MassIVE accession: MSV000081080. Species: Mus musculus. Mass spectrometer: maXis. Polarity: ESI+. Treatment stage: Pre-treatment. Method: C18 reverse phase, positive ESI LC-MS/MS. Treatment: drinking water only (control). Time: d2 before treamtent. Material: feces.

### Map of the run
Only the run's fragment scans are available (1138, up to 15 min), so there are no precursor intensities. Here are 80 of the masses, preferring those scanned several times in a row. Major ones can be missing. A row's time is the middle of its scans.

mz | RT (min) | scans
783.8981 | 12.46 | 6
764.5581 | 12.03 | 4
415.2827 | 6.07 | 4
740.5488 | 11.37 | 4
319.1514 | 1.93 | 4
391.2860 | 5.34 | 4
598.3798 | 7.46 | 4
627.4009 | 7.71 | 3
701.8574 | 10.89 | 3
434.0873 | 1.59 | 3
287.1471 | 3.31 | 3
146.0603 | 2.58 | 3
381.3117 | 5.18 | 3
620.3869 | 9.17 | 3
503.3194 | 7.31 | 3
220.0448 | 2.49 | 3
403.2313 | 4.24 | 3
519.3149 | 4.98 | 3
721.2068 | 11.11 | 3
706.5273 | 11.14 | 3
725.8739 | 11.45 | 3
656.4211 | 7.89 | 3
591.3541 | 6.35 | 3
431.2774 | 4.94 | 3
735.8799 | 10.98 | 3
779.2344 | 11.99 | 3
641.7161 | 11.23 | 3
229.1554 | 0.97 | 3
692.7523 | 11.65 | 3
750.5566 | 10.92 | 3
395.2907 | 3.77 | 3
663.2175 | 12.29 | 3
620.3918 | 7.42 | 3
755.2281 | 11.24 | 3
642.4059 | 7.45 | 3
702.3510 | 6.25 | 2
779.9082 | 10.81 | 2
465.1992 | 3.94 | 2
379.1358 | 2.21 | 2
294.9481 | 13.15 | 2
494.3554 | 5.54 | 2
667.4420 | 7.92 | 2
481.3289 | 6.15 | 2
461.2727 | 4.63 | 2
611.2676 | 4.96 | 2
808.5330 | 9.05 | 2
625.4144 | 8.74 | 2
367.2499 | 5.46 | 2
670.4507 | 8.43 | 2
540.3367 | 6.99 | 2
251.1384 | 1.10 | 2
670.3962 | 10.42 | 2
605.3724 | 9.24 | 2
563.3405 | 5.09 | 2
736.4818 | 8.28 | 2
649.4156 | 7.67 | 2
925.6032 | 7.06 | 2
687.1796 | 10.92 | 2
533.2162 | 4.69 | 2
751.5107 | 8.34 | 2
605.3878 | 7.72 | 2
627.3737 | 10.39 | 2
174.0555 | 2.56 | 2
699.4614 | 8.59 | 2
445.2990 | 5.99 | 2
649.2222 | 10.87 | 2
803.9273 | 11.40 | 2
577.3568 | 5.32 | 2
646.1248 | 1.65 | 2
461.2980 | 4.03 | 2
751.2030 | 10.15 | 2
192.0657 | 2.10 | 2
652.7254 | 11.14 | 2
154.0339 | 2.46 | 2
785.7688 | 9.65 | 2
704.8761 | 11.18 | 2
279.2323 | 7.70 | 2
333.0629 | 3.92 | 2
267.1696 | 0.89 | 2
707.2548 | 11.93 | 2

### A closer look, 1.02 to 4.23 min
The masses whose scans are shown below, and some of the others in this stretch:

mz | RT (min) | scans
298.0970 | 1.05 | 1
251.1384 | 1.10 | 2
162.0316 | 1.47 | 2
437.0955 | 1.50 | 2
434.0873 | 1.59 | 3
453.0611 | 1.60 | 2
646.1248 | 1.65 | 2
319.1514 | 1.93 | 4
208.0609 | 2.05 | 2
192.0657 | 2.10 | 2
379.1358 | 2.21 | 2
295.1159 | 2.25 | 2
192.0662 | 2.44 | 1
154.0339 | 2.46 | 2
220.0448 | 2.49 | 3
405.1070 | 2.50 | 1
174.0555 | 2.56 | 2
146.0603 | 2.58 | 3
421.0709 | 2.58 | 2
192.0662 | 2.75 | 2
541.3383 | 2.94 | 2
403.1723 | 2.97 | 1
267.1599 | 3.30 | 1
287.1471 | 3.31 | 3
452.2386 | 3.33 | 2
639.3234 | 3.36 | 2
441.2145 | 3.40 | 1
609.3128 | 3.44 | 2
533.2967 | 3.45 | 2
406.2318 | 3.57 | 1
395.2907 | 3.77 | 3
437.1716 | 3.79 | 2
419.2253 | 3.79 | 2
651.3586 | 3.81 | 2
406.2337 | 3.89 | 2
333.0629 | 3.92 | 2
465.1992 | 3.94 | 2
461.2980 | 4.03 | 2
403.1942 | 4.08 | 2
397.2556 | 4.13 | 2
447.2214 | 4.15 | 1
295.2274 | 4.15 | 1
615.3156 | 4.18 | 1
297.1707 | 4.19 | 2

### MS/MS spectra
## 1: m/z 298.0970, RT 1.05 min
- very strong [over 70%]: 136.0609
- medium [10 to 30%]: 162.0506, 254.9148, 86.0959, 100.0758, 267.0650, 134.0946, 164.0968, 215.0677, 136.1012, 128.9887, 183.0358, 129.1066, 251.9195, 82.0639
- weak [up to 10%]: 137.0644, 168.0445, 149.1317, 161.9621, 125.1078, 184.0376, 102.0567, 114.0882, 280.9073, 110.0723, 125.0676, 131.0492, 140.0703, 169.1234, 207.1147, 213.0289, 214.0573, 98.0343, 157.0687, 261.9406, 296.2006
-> [M+H]+ of C11H15N5O3S; best candidate, uncertain: 5'-methylthioadenosine, CSCC1OC(n2cnc3c(N)ncnc32)C(O)C1O. (p = 0.58).
Candidates for C11H15N5O3S [M+H]+, with the chance of each:
- 5'-methylthioadenosine, CSCC1OC(n2cnc3c(N)ncnc32)C(O)C1O, p=0.58
- other, p=0.42
Peak formulas, by exact mass:
- m/z 215.0677 C11H9N3O2+•
- m/z 168.0445 C3H10N3O3S+
- m/z 157.0687 C8H13OS+
- m/z 140.0703 C7H10NO2+
- m/z 136.0609 C5H6N5+
- m/z 128.9887 C4H3NO2S+•
- m/z 125.1078 C7H13N2+
- m/z 100.0758 C5H10NO+
- m/z 98.0343 C3H4N3O+
- m/z 86.0959 C5H12N+

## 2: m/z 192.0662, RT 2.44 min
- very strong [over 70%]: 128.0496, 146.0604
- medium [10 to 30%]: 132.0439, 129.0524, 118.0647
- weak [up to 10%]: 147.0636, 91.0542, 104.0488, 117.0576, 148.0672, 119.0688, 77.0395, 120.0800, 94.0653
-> C10H9NO3, seen as [M+H]+. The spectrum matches (2-oxo-2,3-dihydro-1H-indol-3-yl)acetic acid, O=C(O)CC1C(O)=Nc2ccccc21 (MSI level 2). Ambiguous: 2-oxo-1,2,3,4-tetrahydroquinoline-4-carboxylic acid (O=C1CC(C(=O)O)c2ccccc2N1) fits too.
Peak formulas, by exact mass:
- m/z 146.0604 C9H8NO+ loss of CH2O2
- m/z 132.0439 C8H6NO+ loss of C2H4O2
- m/z 128.0496 C9H6N+ loss of CH2O2 + H2O
- m/z 118.0647 C8H8N+ loss of C2H2O3
- m/z 104.0488 C7H6N+ loss of C3H4O3
- m/z 91.0542 C7H7+

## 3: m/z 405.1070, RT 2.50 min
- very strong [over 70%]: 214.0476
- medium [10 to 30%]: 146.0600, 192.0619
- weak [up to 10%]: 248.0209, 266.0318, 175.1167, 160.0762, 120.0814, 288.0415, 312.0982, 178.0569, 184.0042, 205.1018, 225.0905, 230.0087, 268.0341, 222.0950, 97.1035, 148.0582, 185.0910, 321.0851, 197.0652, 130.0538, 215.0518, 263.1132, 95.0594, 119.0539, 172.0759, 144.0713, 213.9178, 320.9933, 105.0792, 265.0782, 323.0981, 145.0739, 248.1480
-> Appears at about the same time as scan 2, and together they fit one molecule, C10H9NO3, as [M+H]+ there and [2M+Na]+ here. Likely (2-oxo-2,3-dihydro-1H-indol-3-yl)acetic acid, O=C(O)CC1C(O)=Nc2ccccc21 (C10H9NO3, [2M+Na]+). Another ion of the same compound would help confirm this. (p = 0.78).
Peak formulas, by exact mass:
- m/z 321.0851 C16H14N2NaO4+ loss of C4H4O2
- m/z 312.0982 C19H15NNaO2+ loss of CH3NO4
- m/z 225.0905 C15H13O2+
- m/z 214.0476 C10H9NNaO3+
- m/z 205.1018 C16H13+
- m/z 185.0910 C8H13N2O3+
- m/z 172.0759 C11H10NO+
- m/z 160.0762 C10H10NO+
- m/z 146.0600 C9H8NO+ (piece *CC1C(O)=Nc2ccccc21)
- m/z 145.0739 C7H10N2Na+
- m/z 120.0814 C8H10N+
- m/z 95.0594 C5H7N2+

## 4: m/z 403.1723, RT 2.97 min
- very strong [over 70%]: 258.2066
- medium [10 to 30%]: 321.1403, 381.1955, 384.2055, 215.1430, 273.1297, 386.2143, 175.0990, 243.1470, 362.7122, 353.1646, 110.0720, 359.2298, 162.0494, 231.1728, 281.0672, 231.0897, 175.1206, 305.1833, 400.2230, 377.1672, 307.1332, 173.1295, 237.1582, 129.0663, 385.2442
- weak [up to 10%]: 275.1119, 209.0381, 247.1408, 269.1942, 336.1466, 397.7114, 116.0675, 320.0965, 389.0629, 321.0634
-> Best ion formula, uncertain: C20H28NaO7+. Another ion of the same compound would help confirm this. Some main peaks are unassigned, so the spectrum may be mixed.

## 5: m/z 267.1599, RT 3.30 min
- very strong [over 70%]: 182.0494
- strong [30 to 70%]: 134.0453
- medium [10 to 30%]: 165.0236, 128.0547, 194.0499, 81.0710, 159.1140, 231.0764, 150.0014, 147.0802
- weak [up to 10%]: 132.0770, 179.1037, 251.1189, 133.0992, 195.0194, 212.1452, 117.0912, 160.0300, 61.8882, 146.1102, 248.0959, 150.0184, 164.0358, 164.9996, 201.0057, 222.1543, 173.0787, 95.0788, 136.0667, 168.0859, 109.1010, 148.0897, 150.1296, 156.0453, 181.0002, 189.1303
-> Low-mass fragments fit 117.0912 C6H13O2+, 109.1010 C8H13+. No formula scored well. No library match.

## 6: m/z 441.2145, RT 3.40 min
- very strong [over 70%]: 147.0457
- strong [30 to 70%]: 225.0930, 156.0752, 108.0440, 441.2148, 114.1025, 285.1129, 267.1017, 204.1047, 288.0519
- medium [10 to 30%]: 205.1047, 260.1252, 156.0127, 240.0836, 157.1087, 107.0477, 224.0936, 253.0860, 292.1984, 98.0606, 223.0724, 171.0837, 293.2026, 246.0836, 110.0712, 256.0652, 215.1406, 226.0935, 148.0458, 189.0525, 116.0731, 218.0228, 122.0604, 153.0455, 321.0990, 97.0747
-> Low-mass fragments fit 122.0604 C7H8NO+, 114.1025 C5H12N3+, 110.0712 C5H8N3+, 98.0606 C5H8NO+. No formula scored well. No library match.

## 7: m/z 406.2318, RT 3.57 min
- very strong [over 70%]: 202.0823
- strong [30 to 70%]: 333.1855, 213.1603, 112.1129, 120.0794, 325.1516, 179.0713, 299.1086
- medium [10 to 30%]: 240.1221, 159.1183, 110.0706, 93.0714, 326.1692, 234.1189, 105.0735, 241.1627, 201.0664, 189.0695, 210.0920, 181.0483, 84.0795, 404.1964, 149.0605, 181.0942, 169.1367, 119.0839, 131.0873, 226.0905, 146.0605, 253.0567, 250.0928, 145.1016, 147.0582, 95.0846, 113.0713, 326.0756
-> Low-mass fragments fit 145.1016 C11H13+, 113.0713 C5H9N2O+, 110.0706 C5H8N3+. No formula scored well. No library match.

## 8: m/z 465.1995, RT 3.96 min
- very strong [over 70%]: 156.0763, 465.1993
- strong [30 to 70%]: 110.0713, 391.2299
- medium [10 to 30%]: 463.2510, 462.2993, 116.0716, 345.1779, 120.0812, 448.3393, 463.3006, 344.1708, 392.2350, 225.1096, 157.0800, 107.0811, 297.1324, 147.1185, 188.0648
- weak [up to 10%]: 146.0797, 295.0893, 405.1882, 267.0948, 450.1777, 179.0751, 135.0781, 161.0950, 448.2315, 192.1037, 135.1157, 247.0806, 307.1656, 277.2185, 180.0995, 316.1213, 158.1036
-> Best ion formula, uncertain: C24H30N2NaO6+. Another ion of the same compound would help confirm this.

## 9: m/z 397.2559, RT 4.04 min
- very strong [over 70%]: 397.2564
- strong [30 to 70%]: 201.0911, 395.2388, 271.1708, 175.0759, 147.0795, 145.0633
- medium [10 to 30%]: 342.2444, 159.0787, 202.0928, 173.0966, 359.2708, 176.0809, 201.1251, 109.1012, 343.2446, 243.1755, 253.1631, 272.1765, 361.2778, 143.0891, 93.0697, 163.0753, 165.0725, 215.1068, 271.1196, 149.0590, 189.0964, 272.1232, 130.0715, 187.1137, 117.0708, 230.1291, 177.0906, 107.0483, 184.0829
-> Losses from the precursor: HCl to 361.2778. Low-mass fragments fit 109.1012 C8H13+, 93.0697 C7H9+. No formula scored well. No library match.

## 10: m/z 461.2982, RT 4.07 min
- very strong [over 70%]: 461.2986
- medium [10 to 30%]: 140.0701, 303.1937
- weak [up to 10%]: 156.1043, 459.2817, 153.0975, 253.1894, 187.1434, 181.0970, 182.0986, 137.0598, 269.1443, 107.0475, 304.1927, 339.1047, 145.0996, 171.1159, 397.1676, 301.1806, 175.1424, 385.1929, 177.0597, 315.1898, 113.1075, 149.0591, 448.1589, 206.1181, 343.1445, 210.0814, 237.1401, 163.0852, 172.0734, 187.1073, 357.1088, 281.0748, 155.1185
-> Low-mass fragments fit 171.1159 C13H15+, 155.1185 C8H15N2O+, 113.1075 C6H13N2+. No formula scored well. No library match.

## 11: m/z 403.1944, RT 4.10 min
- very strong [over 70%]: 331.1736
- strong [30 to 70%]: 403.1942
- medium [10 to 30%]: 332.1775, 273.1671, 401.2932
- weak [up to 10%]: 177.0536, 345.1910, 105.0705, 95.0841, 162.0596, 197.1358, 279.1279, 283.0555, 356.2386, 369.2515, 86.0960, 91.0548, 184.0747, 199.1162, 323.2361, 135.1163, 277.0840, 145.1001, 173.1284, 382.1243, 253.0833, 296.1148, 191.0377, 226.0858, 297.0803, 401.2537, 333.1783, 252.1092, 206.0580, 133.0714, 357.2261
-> Ion C17H32NaO9+, likely [M+Na]+ of C17H32O9; structure open. A better scan would help confirm this. (p = 0.77).
Candidates for C17H32O9 [M+Na]+, with the chance of each:
- C=CCOCCOCCOCCOCCOCCOCCOCC(=O)O, p=0.15
- C=COCCOCCOCCOCCOCCOCCOCCC(=O)O, p=0.09
- C=CC(=O)OCCOCCOCCOCCOCCOCCOCCO, p=0.03
- other, p=0.73
Peak formulas, by exact mass:
- m/z 403.1942 precursor
- m/z 345.1910 C17H29O7+
- m/z 273.1671 C12H26NaO5+
- m/z 177.0536 C10H9O3+
- m/z 145.1001 C11H13+
- m/z 135.1163 C10H15+
- m/z 105.0705 C8H9+
- m/z 91.0548 C7H7+

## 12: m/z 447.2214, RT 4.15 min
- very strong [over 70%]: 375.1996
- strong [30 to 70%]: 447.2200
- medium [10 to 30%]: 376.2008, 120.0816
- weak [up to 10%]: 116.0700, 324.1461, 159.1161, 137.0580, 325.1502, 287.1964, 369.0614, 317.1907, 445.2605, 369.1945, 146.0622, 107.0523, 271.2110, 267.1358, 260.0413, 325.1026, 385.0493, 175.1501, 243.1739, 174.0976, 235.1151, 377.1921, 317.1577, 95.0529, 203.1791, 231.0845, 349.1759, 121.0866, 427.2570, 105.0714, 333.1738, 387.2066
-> Low-mass fragments fit 159.1161 C12H15+, 116.0700 C5H10NO2+. No formula scored well. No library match.

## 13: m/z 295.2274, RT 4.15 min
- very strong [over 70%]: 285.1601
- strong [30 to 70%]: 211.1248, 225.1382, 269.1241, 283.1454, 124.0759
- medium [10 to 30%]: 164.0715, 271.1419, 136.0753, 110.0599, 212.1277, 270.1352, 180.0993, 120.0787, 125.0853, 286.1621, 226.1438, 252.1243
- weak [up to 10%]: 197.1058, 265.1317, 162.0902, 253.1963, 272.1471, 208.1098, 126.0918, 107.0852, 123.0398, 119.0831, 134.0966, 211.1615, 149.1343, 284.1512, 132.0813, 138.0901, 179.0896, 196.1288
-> Best ion formula, uncertain: C18H31O3+. A better scan would help confirm this. Some main peaks are unassigned, so the spectrum may be mixed.

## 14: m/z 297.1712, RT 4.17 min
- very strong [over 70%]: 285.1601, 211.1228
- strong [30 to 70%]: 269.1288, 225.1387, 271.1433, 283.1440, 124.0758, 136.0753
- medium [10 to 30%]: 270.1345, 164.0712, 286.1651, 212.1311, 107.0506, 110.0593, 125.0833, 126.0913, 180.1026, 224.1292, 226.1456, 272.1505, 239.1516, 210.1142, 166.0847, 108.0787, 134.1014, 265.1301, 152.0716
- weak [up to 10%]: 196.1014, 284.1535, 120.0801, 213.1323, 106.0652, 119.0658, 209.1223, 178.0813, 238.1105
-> Low-mass fragments fit 126.0913 C7H12NO+, 124.0758 C7H10NO+, 120.0801 C8H10N+, 106.0652 C7H8N+. No formula scored well. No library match.

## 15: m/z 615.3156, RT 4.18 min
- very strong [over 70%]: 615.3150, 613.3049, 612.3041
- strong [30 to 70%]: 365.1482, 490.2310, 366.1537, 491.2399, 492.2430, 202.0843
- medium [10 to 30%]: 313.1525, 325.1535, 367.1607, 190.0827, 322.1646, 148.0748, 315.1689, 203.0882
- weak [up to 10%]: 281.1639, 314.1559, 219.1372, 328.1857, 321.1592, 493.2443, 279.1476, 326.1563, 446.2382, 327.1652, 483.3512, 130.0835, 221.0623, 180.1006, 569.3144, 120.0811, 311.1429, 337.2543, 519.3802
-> The ion is C33H44N4NaO6+. (p = 0.96).
Peak formulas, by exact mass:
- m/z 615.3150 precursor
- m/z 322.1646 C17H24NO5+
- m/z 321.1592 C20H21N2O2+
- m/z 313.1525 C16H22N2NaO3+
- m/z 311.1429 C23H19O+
- m/z 281.1639 C18H21N2O+
- m/z 219.1372 C14H19O2+
- m/z 202.0843 C10H13NNaO2+
- m/z 148.0748 C9H10NO+
- m/z 120.0811 C8H10N+

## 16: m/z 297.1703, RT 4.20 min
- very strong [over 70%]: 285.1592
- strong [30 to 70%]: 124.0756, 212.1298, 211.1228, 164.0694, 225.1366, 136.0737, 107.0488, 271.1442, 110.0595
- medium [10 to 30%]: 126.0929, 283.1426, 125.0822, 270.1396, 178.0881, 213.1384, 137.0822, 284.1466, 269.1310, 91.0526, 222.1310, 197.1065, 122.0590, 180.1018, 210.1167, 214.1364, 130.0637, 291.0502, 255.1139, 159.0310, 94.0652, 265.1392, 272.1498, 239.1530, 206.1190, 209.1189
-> Low-mass fragments fit 124.0756 C7H10NO+, 94.0652 C6H8N+. No formula scored well. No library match.

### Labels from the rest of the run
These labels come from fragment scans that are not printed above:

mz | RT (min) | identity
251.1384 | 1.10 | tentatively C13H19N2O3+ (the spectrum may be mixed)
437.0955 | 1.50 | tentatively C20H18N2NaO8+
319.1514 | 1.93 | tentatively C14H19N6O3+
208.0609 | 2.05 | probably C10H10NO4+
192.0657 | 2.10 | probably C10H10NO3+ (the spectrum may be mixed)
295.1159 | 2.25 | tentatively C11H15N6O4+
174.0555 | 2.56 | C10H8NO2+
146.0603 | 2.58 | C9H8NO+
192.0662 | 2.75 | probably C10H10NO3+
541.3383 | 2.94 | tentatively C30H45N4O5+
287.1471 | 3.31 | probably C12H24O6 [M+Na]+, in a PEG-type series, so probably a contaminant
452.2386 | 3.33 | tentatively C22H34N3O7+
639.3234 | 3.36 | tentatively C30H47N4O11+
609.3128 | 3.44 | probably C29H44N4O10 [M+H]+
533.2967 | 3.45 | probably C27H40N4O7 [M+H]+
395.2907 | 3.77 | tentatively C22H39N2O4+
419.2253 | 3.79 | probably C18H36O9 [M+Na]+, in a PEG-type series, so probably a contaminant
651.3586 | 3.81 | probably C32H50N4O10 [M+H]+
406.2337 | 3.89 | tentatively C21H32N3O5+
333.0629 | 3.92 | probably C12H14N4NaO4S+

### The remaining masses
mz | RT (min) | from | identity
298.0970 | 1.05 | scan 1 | tentatively 5'-methylthioadenosine, C11H15N5O3S [M+H]+
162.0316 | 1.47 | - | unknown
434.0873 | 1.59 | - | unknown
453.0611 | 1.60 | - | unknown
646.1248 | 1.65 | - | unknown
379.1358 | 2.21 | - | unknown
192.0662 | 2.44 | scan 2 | putatively (2-oxo-2,3-dihydro-1H-indol-3-yl)acetic acid or an isomer, C10H9NO3 [M+H]+
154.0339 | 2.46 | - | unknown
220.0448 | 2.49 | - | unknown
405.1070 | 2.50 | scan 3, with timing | probably [2M+Na]+ of the molecule that gives 192.0662 (putatively (2-oxo-2,3-dihydro-1H-indol-3-yl)acetic acid or an isomer)
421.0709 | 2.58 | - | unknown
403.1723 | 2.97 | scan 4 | tentatively C20H28NaO7+ (the spectrum may be mixed)
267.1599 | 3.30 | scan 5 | unknown
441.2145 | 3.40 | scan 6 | unknown
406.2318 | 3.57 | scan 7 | unknown
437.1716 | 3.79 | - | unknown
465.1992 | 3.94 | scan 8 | tentatively C24H30N2NaO6+
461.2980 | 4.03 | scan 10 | unknown
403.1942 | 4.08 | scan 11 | probably C17H32O9 [M+Na]+
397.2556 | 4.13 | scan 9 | unknown
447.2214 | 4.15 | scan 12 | unknown
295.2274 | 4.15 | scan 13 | tentatively C18H31O3+ (the spectrum may be mixed)
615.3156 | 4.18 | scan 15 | C33H44N4NaO6+
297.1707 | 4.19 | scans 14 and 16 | unknown

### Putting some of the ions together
- At 2.44 min, 2 masses probably come from one molecule, putatively (2-oxo-2,3-dihydro-1H-indol-3-yl)acetic acid or an isomer (C10H9NO3): 192.0662 [M+H]+ and 405.1070 [2M+Na]+.